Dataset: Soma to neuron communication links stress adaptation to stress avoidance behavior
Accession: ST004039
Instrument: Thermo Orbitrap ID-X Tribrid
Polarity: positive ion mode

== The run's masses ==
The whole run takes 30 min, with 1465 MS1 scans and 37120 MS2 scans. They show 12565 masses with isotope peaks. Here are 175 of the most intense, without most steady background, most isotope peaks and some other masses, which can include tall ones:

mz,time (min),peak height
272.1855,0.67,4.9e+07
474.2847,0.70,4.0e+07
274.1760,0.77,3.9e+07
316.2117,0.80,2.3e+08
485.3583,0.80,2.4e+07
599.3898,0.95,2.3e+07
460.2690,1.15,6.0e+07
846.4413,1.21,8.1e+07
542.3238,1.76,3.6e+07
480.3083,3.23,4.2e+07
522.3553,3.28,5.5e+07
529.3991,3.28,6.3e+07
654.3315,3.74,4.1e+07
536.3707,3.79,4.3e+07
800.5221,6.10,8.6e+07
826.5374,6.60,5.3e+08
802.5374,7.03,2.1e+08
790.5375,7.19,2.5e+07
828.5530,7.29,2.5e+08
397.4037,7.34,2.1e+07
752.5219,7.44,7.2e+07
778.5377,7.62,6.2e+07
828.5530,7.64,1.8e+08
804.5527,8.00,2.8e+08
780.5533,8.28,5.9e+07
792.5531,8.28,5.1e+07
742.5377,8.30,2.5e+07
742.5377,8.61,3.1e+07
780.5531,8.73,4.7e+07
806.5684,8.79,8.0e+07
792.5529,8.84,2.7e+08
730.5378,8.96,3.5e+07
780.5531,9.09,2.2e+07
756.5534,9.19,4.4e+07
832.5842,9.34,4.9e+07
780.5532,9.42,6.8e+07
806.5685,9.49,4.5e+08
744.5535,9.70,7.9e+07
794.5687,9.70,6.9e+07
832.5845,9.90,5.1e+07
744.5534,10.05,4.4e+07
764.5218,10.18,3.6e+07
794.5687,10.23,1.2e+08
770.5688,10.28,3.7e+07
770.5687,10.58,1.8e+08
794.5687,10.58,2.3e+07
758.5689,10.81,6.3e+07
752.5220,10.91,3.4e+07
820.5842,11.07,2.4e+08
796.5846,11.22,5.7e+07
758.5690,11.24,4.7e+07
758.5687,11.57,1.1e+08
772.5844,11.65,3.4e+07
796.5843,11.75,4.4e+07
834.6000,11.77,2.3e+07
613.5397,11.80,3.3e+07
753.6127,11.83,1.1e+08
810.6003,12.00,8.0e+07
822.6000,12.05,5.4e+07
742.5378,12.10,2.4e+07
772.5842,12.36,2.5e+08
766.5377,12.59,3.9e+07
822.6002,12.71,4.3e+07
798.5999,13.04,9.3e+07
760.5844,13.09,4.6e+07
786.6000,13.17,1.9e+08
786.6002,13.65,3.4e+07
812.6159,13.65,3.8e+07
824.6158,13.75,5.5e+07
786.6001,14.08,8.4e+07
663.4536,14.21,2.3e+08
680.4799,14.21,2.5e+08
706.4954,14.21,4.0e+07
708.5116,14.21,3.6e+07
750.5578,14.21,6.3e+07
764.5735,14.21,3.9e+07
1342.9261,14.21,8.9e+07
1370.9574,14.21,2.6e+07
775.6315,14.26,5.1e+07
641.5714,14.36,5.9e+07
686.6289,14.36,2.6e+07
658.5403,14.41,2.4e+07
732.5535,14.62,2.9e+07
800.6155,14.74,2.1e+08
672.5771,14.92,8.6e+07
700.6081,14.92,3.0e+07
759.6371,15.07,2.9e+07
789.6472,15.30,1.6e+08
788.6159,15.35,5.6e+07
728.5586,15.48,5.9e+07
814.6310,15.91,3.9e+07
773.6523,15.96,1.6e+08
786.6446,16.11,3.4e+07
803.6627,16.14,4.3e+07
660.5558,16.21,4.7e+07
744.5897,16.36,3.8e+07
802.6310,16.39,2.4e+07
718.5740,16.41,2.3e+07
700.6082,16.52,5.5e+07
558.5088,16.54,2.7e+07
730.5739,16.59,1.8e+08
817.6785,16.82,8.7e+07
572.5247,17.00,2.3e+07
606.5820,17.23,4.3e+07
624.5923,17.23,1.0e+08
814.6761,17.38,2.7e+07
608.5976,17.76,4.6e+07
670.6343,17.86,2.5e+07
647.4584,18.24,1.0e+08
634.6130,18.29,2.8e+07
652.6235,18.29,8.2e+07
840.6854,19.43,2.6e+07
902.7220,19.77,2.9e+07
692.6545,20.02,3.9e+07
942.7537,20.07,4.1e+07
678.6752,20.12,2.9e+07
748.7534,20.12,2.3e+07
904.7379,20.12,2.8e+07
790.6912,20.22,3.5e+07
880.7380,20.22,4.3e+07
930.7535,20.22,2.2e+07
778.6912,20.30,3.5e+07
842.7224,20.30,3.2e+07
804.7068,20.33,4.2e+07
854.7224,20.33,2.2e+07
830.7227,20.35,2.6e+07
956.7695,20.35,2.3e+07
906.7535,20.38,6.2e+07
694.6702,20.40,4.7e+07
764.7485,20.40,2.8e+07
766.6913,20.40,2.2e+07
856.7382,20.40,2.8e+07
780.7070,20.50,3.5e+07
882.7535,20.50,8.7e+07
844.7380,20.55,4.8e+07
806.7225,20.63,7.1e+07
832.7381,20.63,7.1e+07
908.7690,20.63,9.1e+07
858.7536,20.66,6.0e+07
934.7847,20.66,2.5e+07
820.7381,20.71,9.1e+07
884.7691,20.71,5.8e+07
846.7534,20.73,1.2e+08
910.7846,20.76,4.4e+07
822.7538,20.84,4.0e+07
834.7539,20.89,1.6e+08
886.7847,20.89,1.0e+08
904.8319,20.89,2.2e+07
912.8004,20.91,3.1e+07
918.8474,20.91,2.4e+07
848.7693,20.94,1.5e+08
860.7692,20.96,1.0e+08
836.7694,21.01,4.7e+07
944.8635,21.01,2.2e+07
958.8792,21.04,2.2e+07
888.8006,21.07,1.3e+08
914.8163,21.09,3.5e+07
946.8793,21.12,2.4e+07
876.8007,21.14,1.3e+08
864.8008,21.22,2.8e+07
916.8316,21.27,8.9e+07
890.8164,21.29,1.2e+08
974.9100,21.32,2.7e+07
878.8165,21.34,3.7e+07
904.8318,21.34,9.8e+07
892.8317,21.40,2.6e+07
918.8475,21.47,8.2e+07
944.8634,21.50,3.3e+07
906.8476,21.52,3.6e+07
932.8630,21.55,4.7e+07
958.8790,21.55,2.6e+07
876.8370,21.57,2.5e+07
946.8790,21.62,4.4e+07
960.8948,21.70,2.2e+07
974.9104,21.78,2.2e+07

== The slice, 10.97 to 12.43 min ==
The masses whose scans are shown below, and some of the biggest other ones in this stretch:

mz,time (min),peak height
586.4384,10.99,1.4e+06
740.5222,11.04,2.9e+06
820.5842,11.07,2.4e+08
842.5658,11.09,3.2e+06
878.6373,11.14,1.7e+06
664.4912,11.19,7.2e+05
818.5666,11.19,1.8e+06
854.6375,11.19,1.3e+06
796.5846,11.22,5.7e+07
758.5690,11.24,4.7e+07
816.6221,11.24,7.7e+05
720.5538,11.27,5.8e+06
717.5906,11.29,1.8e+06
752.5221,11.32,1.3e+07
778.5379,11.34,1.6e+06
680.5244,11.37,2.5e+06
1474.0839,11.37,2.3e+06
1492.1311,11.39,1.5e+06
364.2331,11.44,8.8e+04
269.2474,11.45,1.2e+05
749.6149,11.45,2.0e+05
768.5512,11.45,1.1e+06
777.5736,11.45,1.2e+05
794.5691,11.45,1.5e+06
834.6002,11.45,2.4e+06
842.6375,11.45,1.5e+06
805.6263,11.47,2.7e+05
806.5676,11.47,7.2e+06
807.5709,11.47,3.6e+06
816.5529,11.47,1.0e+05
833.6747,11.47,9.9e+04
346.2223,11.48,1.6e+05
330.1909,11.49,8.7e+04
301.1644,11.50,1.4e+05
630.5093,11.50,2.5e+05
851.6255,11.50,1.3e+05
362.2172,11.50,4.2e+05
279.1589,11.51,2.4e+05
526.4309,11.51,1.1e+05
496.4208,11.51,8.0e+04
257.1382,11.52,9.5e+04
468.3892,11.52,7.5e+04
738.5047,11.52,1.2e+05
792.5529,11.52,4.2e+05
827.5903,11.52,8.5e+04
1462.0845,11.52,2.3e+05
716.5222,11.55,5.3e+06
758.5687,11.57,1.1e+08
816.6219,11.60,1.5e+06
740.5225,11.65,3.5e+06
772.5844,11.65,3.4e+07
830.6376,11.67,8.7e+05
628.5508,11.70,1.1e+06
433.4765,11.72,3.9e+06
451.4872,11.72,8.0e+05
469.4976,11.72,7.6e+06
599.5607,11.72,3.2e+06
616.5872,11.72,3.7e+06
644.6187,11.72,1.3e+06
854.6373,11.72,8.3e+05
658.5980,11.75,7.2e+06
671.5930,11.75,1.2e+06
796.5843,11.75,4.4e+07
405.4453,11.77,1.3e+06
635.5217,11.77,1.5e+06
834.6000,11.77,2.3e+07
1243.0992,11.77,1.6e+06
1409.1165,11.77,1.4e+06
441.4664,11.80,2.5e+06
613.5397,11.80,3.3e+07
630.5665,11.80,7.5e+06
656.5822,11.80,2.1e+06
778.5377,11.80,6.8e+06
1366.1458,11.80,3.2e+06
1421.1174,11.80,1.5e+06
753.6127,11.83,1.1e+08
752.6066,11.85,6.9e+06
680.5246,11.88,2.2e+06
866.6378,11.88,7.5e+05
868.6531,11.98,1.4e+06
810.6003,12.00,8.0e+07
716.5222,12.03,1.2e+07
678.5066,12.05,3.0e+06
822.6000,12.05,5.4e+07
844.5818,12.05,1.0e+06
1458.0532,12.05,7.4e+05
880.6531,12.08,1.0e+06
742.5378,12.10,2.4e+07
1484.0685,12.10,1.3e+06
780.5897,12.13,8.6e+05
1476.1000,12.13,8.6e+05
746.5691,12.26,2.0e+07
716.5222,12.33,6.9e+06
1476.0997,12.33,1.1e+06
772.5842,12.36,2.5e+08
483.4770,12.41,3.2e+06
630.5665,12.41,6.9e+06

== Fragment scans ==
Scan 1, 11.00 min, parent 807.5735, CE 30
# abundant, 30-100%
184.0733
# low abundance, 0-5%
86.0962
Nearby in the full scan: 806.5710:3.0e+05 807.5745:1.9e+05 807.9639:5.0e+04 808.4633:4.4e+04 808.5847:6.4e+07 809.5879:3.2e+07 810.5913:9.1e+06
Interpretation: Probably PC 38:6, C46H80NO8P, as [M+H]+. The selected precursor is its M+1 isotope peak. (p = 0.80)

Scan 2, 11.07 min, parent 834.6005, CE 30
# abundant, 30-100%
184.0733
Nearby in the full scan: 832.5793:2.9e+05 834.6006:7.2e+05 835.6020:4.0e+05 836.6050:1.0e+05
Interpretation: Lipid PC 40:6 (C48H84NO8P, [M+H]+); chains and positions are not fixed. (p = 0.98).
Peak assignments: 184.0733: C5H15NO4P+

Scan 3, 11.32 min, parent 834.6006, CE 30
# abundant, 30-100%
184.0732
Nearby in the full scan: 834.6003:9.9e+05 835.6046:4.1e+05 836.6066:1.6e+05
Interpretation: Lipid PC 40:6 (C48H84NO8P, [M+H]+); chains and positions are not fixed. (p = 0.98).
Peak assignments: 184.0732: C5H15NO4P+

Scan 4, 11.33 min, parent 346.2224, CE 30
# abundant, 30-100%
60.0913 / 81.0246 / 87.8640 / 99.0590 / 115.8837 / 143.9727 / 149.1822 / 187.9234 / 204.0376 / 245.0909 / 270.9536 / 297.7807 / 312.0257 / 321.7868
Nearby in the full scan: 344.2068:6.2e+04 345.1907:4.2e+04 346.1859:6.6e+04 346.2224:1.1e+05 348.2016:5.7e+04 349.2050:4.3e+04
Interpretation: Best ion formula, uncertain: C17H32NO6+. This scan alone may not settle the call. Some main peaks are unassigned, so the spectrum may be mixed.

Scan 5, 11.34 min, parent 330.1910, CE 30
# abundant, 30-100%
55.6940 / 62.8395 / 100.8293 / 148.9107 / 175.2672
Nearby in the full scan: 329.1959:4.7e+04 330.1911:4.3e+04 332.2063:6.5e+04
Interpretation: The ion is C16H28NO6+. This scan alone may not settle the call. Some main peaks are unassigned, so the spectrum may be mixed.

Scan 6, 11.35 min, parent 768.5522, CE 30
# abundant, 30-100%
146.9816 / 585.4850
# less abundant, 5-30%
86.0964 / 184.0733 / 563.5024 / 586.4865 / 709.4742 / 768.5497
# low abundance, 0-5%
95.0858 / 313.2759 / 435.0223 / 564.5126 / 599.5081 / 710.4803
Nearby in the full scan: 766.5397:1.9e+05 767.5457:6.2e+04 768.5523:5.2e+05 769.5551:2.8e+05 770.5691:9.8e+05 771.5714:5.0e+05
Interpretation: Likely formula C41H80NO8P ([M+Na]+, ion C41H80NNaO8P+). (p = 0.73). Likely class: Glycerophospholipids.
Peak assignments: 86.0964: C5H12N+; 146.9816: C2H5NaO4P+; 563.5024: C36H67O4+; 564.5126: C39H66NO+; 768.5497: precursor

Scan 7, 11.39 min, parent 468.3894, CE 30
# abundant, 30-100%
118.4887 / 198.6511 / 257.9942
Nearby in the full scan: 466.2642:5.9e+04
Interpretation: Best ion formula, uncertain: C24H54NO7+. This scan alone may not settle the call. Some main peaks are unassigned, so the spectrum may be mixed.

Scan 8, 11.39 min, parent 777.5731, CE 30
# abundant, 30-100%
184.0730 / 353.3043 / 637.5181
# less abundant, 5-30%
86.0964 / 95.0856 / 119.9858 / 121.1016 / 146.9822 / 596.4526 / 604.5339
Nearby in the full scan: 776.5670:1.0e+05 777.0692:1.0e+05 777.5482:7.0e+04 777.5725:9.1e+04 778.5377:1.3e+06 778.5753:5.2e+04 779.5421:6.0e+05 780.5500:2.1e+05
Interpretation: Low-mass fragments fit 95.0856 C7H11+, 86.0964 C5H12N+. Formula: undetermined. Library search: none. The spectrum may be mixed.

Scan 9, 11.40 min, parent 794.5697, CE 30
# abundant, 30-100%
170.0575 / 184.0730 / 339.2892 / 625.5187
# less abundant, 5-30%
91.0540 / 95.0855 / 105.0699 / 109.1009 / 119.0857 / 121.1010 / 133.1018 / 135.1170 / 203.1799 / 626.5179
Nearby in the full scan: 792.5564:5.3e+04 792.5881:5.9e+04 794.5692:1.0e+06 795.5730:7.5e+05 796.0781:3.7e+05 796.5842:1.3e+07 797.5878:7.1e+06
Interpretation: The ion is C45H81NO8P+. (p = 0.99).
Peak assignments: 91.0540: C7H7+; 95.0855: C7H11+; 105.0699: C8H9+; 109.1009: C8H13+; 119.0857: C9H11+; 121.1010: C9H13+; 133.1018: C10H13+; 135.1170: C10H15+; 170.0575: C4H13NO4P+; 184.0730: C5H15NO4P+; 203.1799: C15H23+; 339.2892: C21H39O3+; 625.5187: C41H69O4+

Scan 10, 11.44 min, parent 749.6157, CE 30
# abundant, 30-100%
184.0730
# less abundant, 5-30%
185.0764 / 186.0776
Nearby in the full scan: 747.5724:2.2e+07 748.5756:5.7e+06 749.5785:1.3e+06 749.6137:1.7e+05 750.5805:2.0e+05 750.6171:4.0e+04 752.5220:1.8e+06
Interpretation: Candidate ion formulas, none certain: C41H86N2O7P+ 0.38. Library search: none. The spectrum may be mixed.

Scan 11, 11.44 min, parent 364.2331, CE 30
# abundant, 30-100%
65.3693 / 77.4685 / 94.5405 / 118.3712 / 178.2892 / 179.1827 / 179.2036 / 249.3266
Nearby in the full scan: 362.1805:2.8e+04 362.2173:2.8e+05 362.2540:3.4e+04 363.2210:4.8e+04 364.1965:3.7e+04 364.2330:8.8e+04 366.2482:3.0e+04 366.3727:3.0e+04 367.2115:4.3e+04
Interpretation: Best ion formula, uncertain: C17H34NO7+. Another ion of the same compound would help confirm this. Some main peaks are unassigned, so the spectrum may be mixed.

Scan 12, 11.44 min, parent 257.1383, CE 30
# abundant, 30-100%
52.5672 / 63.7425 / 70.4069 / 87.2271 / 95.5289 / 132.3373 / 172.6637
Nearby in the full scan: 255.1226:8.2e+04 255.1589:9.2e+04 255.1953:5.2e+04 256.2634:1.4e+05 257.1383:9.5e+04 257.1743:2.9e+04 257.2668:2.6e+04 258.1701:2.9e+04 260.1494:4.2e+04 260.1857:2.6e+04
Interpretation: Best ion formula, uncertain: C13H21O5+. Another ion of the same compound would help confirm this. Some main peaks are unassigned, so the spectrum may be mixed.

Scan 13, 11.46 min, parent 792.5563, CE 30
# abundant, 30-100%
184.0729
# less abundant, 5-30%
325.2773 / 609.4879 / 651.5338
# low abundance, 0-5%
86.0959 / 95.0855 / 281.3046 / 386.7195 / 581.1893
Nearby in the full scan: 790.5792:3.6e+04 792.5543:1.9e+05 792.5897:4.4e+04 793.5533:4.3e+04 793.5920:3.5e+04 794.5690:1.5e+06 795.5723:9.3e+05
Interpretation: Best ion formula, uncertain: C45H79NO8P+. (p = 0.85).
Peak assignments: 86.0959: C5H12N+; 95.0855: C7H11+; 184.0729: C5H15NO4P+; 609.4879: C40H65O4+; 651.5338: C43H71O4+

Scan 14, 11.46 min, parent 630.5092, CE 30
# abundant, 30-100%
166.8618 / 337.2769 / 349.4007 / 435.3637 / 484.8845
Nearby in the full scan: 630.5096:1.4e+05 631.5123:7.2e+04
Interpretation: Best ion formula, uncertain: C39H68NO5+. Some main peaks are unassigned, so the spectrum may be mixed.

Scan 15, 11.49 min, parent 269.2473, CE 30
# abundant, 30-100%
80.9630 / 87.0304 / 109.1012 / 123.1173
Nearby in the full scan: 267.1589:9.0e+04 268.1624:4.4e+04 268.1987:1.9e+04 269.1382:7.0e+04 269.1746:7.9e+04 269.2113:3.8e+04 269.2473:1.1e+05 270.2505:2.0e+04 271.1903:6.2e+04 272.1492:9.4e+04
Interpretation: The ion is C17H33O2+. (p = 0.94).
Ranked candidates for C17H32O2 [M+H]+: 0.19 4-[3-(4-hydroxycyclohexyl)pentan-3-yl]cyclohexan-1-ol, CCC(CC)(C1CCC(O)CC1)C1CCC(O)CC1; 0.10 2,4-Heptadecanedione, CCCCCCCCCCCCCC(=O)CC(C)=O; 0.08 CC1(O)CCC(C(C)(C)C2CCC(C)(O)CC2)CC1; 0.63 not listed
Peak assignments: 109.1012: C8H13+; 123.1173: C9H15+

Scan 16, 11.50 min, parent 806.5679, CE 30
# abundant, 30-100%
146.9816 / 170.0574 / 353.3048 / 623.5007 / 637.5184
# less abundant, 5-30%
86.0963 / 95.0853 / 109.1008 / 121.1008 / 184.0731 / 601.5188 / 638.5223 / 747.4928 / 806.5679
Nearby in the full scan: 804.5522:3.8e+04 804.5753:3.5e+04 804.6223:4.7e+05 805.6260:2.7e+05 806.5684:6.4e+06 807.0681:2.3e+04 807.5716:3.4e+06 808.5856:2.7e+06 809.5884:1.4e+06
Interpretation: Best ion formula, uncertain: C44H82NNaO8P+. This scan alone may not settle the call. (p = 0.73).
Peak assignments: 86.0963: C5H12N+; 95.0853: C7H11+; 109.1008: C8H13+; 121.1008: C9H13+; 146.9816: C2H5NaO4P+; 353.3048: C22H41O3+; 601.5188: C39H69O4+; 637.5184: C42H69O4+; 747.4928: C41H73NaO8P+ loss of C3H9N; 806.5679: precursor

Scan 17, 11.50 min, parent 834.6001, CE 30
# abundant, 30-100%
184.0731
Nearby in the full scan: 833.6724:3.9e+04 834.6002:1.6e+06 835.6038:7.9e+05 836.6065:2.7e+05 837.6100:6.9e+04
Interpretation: Lipid PC 40:6 (C48H84NO8P, [M+H]+); chains and positions are not fixed. (p = 0.98).
Peak assignments: 184.0731: C5H15NO4P+

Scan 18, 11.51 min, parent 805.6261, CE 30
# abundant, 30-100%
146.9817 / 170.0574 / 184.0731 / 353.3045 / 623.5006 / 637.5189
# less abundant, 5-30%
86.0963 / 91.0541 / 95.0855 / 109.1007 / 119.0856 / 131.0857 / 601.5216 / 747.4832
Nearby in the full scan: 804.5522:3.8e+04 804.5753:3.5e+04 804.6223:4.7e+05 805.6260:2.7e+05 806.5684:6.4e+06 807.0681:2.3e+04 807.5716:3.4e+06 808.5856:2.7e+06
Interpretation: Low-mass fragments fit 119.0856 C9H11+, 109.1007 C8H13+, 95.0855 C7H11+, 91.0541 C7H7+, 86.0963 C5H12N+. Formula: undetermined. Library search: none.

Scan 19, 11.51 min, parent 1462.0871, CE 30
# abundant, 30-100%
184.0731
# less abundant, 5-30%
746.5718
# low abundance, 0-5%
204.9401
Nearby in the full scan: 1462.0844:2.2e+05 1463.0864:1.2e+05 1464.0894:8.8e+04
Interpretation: Best ion formula, uncertain: C78H156N2NaO16P2+. Another ion of the same compound would help confirm this. (p = 0.63)

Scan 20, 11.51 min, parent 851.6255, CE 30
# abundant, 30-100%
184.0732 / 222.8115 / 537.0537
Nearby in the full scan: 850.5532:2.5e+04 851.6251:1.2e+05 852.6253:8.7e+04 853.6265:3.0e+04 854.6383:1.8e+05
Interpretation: Best ion formula, uncertain: C48H88N2O8P+. Another ion of the same compound would help confirm this. Some main peaks are unassigned, so the spectrum may be mixed.

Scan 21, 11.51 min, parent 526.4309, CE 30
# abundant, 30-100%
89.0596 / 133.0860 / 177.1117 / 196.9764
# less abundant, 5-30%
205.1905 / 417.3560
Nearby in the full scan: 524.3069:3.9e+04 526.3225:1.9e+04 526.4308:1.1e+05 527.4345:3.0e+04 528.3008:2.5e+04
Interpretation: Likely formula C27H56O8 ([M+NH4]+, ion C27H60NO8+). (p = 0.91).
Ranked candidates for C27H56O8 [M+NH4]+: 0.19 CCCCCCCCCCCCCOCCOCCOCCOCCOCCOCCOCCO; 0.10 CCCCCCCCCCCC(C)OCCOCCOCCOCCOCCOCCOCCO (in silico); 0.71 not listed
Peak assignments: 417.3560: C24H49O5+

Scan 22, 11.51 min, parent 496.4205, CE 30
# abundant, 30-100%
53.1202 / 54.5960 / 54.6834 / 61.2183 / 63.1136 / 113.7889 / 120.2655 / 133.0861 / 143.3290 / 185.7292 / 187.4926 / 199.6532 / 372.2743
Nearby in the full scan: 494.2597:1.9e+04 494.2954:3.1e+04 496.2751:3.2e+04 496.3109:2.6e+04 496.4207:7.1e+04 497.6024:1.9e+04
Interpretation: The ion is C26H58NO7+. This scan alone may not settle the call. Some main peaks are unassigned, so the spectrum may be mixed.

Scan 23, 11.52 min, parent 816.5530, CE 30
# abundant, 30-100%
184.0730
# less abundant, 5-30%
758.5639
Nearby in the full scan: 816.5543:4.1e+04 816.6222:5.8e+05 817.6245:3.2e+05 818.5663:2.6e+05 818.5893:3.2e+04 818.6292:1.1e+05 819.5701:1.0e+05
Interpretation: Best ion formula, uncertain: C45H80NNaO8P+. Another ion of the same compound would help confirm this. (p = 0.87) The spectrum may be mixed.

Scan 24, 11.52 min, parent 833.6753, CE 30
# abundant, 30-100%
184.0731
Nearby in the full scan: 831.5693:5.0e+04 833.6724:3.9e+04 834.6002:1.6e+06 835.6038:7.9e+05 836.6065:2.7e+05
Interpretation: Tentatively the lipid PC 38:1 (C46H90NO8P, [M+NH4]+). This scan alone may not settle the call. (p = 0.66).
Peak assignments: 184.0731: C5H15NO4P+

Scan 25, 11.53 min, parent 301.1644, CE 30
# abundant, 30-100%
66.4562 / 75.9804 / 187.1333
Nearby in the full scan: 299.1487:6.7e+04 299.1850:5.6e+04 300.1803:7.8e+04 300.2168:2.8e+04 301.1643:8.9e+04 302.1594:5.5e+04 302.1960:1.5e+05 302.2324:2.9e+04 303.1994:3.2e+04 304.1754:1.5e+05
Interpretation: Best ion formula, uncertain: C15H25O6+. Another ion of the same compound would help confirm this.

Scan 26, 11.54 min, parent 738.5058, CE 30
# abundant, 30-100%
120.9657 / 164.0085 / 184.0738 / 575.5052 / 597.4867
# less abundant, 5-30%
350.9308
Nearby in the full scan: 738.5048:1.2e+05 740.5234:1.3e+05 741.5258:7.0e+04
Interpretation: The ion is C39H74NNaO8P+. (p = 0.95). Likely class: Glycerophospholipids.
Peak assignments: 164.0085: C2H8NNaO4P+

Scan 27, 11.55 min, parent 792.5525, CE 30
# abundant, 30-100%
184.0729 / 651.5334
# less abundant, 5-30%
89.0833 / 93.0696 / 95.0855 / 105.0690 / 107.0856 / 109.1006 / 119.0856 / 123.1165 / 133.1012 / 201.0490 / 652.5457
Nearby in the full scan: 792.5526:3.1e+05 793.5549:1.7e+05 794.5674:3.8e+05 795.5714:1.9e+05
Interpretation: The ion is C45H79NO8P+. (p = 1.00).
Peak assignments: 93.0696: C7H9+; 95.0855: C7H11+; 105.0690: C8H9+; 107.0856: C8H11+; 109.1006: C8H13+; 119.0856: C9H11+; 123.1165: C9H15+; 133.1012: C10H13+; 184.0729: C5H15NO4P+; 651.5334: C43H71O4+

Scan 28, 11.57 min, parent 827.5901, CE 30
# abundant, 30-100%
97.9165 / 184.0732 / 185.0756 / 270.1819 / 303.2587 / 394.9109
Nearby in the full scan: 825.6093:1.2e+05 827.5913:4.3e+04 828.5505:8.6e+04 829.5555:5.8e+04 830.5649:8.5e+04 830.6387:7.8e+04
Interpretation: Best ion formula, uncertain: C45H84N2O9P+.
Peak assignments: 184.0732: C5H15NO4P+; 270.1819: C11H29NO4P+

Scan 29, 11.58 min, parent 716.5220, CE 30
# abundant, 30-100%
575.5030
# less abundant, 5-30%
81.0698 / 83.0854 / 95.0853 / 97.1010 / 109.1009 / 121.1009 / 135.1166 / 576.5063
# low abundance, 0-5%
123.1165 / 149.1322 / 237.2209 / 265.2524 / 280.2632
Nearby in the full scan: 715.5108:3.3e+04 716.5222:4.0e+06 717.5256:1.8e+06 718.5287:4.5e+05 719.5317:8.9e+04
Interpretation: phosphatidylethanolamine; PE 34:2; C39H74NO8P; [M+H]+.
Peak assignments: 81.0698: C6H9+; 83.0854: C6H11+; 95.0853: C7H11+; 97.1010: C7H13+; 109.1009: C8H13+; 121.1009: C9H13+; 135.1166: C10H15+; 237.2209: C16H29O+; 265.2524: C18H33O+; 575.5030: C37H67O4+

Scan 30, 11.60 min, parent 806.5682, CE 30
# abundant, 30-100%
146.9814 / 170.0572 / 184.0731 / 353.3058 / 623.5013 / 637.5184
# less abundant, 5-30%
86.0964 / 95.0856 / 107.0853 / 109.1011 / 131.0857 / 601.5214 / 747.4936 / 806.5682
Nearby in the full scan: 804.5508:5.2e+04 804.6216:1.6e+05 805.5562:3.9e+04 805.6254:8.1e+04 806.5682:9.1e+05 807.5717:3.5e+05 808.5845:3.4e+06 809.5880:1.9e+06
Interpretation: Best ion formula, uncertain: C44H82NNaO8P+. This scan alone may not settle the call. (p = 0.88).
Peak assignments: 86.0964: C5H12N+; 95.0856: C7H11+; 107.0853: C8H11+; 109.1011: C8H13+; 131.0857: C10H11+; 146.9814: C2H5NaO4P+; 601.5214: C42H67NO+•; 637.5184: C42H69O4+; 747.4936: C41H73NaO8P+ loss of C3H9N; 806.5682: precursor

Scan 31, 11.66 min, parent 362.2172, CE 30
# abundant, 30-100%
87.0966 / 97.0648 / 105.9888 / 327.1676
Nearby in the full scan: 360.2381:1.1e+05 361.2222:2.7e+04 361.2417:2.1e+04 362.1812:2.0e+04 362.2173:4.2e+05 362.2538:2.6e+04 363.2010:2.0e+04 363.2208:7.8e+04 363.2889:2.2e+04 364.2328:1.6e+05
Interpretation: Best ion formula, uncertain: C17H32NO7+. This scan alone may not settle the call. (p = 0.88).
Ranked candidates for C17H28O7 [M+NH4]+: 0.15 [6-oxo-6-(2-prop-2-enoyloxyethoxy)hexyl] 6-hydroxyhexanoate, C=CC(=O)OCCOC(=O)CCCCCOC(=O)CCCCCO; 0.85 not listed
Peak assignments: 97.0648: C6H9O+

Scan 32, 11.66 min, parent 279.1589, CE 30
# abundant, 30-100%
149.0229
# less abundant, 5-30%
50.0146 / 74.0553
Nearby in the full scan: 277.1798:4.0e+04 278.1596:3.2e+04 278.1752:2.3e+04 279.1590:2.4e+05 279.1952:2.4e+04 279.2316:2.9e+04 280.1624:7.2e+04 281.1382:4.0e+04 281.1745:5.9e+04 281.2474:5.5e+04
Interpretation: Likely formula C16H22O4 ([M+H]+, ion C16H23O4+). (p = 0.76).
Peak assignments: 50.0146: C4H2+•; 149.0229: C8H5O3+

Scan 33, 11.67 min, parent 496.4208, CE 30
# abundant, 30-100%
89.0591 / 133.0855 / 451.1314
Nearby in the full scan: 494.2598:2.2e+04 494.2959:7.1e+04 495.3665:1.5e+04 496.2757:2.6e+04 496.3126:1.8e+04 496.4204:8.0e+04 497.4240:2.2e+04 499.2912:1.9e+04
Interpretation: Best ion formula, uncertain: C26H58NO7+. (p = 0.56).
Ranked candidates for C26H54O7 [M+NH4]+: 0.28 3,6,9,12,15,18-Hexaoxadotriacontan-1-ol, CCCCCCCCCCCCCCOCCOCCOCCOCCOCCOCCO; 0.72 not listed

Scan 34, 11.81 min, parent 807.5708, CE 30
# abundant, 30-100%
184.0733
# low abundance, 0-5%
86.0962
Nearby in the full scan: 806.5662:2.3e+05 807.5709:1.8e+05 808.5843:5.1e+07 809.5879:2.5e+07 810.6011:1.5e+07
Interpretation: Best ion formula, uncertain: C44H82NNaO8P+. (p = 0.87) Likely class: Glycerophospholipids. The selected precursor is its M+1 isotope peak.

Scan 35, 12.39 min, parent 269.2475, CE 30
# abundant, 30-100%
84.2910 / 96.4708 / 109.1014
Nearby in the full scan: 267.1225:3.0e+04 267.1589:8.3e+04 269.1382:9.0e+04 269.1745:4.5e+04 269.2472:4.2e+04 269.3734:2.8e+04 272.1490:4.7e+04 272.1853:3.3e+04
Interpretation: Best ion formula, uncertain: C17H33O2+. This scan alone may not settle the call. Some main peaks are unassigned, so the spectrum may be mixed. The spectrum may be mixed.

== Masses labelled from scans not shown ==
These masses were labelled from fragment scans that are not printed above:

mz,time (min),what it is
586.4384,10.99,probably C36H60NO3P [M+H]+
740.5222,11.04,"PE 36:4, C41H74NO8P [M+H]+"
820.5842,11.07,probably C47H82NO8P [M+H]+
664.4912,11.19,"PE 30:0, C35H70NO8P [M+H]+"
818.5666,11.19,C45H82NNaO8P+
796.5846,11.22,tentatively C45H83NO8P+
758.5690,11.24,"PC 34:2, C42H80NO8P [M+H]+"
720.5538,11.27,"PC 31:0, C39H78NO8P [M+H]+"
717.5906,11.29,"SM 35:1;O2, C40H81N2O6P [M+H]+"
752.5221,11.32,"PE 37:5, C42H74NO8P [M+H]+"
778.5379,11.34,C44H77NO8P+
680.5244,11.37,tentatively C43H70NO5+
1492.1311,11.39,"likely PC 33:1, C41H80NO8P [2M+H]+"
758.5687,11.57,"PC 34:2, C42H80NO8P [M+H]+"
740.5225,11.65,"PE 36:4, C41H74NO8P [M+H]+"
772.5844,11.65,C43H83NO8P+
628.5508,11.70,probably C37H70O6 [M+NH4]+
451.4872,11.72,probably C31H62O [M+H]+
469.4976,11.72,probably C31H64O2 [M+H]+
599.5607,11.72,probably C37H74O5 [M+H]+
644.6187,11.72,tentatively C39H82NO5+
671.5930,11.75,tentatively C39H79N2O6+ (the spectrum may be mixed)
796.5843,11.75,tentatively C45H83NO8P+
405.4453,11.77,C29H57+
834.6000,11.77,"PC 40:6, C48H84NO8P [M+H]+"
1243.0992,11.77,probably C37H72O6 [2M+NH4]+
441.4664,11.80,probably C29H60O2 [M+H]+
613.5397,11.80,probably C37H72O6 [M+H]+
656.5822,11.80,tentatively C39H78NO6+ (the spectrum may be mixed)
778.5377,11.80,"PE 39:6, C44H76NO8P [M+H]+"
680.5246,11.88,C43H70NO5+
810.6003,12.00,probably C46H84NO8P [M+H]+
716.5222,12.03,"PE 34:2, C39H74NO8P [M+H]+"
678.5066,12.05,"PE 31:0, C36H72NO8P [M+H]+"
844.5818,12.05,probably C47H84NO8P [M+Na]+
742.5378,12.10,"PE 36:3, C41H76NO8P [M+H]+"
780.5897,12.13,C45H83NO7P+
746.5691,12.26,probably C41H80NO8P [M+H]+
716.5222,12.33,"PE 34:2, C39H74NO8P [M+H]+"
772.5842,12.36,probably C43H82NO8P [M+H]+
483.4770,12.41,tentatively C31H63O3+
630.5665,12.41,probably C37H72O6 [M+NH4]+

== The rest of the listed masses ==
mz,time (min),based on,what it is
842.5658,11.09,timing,probably [M+Na]+ of the molecule that gives 820.5842 (C47H82NO8P)
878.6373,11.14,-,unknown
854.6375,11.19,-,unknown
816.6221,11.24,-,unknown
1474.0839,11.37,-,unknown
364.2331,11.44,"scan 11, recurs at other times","tentatively C17H34NO7+ (the spectrum may be mixed) (perhaps background, or a peak's tail)"
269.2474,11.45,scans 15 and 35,C17H33O2+
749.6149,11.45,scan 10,unknown
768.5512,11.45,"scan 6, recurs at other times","probably C41H80NO8P [M+Na]+ (perhaps background, or a peak's tail)"
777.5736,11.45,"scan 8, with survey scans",probably an isotope peak of 776.5689
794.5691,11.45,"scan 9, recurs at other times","C45H81NO8P+ (perhaps background, or a peak's tail)"
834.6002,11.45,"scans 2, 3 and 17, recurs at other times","PC 40:6, C48H84NO8P [M+H]+ (perhaps background, or a peak's tail)"
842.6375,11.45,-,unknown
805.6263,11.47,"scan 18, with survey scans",probably an isotope peak of 804.6224
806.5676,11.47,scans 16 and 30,tentatively C44H82NNaO8P+
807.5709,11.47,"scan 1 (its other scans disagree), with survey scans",probably an isotope peak of 806.5676
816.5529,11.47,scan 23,tentatively C45H80NNaO8P+ (the spectrum may be mixed)
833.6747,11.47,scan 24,"tentatively PC 38:1, C46H90NO8P [M+NH4]+"
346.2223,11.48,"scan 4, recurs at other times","tentatively C17H32NO6+ (the spectrum may be mixed) (perhaps background, or a peak's tail)"
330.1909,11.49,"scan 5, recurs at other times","probably C16H28NO6+ (the spectrum may be mixed) (perhaps background, or a peak's tail)"
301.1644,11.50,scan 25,tentatively C15H25O6+
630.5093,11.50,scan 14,tentatively C39H68NO5+ (the spectrum may be mixed)
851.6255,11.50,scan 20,tentatively C48H88N2O8P+ (the spectrum may be mixed)
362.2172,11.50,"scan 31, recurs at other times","tentatively C17H32NO7+ (perhaps background, or a peak's tail)"
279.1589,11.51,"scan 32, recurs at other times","probably C16H22O4 [M+H]+ (perhaps background, or a peak's tail)"
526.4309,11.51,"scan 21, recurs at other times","probably C27H56O8 [M+NH4]+ (perhaps background, or a peak's tail)"
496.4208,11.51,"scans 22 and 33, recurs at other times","probably C26H58NO7+ (the spectrum may be mixed) (perhaps background, or a peak's tail)"
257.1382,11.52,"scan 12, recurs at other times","tentatively C13H21O5+ (the spectrum may be mixed) (perhaps background, or a peak's tail)"
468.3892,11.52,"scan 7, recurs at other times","tentatively C24H54NO7+ (the spectrum may be mixed) (perhaps background, or a peak's tail)"
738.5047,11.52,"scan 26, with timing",probably [M+Na]+ of the molecule that gives 716.5222 (PE 34:2)
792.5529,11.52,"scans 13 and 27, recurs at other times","tentatively C45H79NO8P+ (perhaps background, or a peak's tail)"
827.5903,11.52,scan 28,tentatively C45H84N2O9P+
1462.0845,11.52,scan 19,tentatively C78H156N2NaO16P2+
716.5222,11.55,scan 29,"PE 34:2, C39H74NO8P [M+H]+"
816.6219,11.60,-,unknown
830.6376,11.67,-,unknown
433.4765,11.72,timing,probably [M+H-2H2O]+ of the molecule that gives 469.4976 (C31H64O2)
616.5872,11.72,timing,probably [M+NH4]+ of the molecule that gives 599.5607 (C37H74O5)
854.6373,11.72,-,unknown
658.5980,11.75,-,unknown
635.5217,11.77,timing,probably [M+Na]+ of the molecule that gives 613.5397 (C37H72O6)
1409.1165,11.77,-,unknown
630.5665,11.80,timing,probably [M+NH4]+ of the molecule that gives 613.5397 (C37H72O6)
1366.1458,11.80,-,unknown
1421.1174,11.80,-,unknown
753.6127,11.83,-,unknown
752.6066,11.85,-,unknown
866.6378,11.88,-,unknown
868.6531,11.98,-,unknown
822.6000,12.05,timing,probably [M+H]+ of the molecule that gives 844.5818 (C47H84NO8P)
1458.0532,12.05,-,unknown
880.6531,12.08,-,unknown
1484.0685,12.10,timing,probably [2M+H]+ of the molecule that gives 742.5378 (PE 36:3)
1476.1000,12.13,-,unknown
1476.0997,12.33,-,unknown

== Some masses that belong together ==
- At 11.07 min, 2 masses probably come from one molecule, C47H82NO8P: 820.5842 [M+H]+ and 842.5658 [M+Na]+.
- At 11.55 min, 2 masses probably come from one molecule, PE 34:2 (C39H74NO8P): 716.5222 [M+H]+ and 738.5047 [M+Na]+.
- At 11.72 min, 2 masses probably come from one molecule, C31H64O2: 469.4976 [M+H]+ and 433.4765 [M+H-2H2O]+.
- At 11.72 min, 2 masses probably come from one molecule, C37H74O5: 599.5607 [M+H]+ and 616.5872 [M+NH4]+.
- At 11.80 min, 3 masses probably come from one molecule, C37H72O6: 613.5397 [M+H]+, 635.5217 [M+Na]+ and 630.5665 [M+NH4]+.
- At 12.05 min, 2 masses probably come from one molecule, C47H84NO8P: 844.5818 [M+Na]+ and 822.6000 [M+H]+.
- At 12.10 min, 2 masses probably come from one molecule, PE 36:3 (C41H76NO8P): 742.5378 [M+H]+ and 1484.0685 [2M+H]+.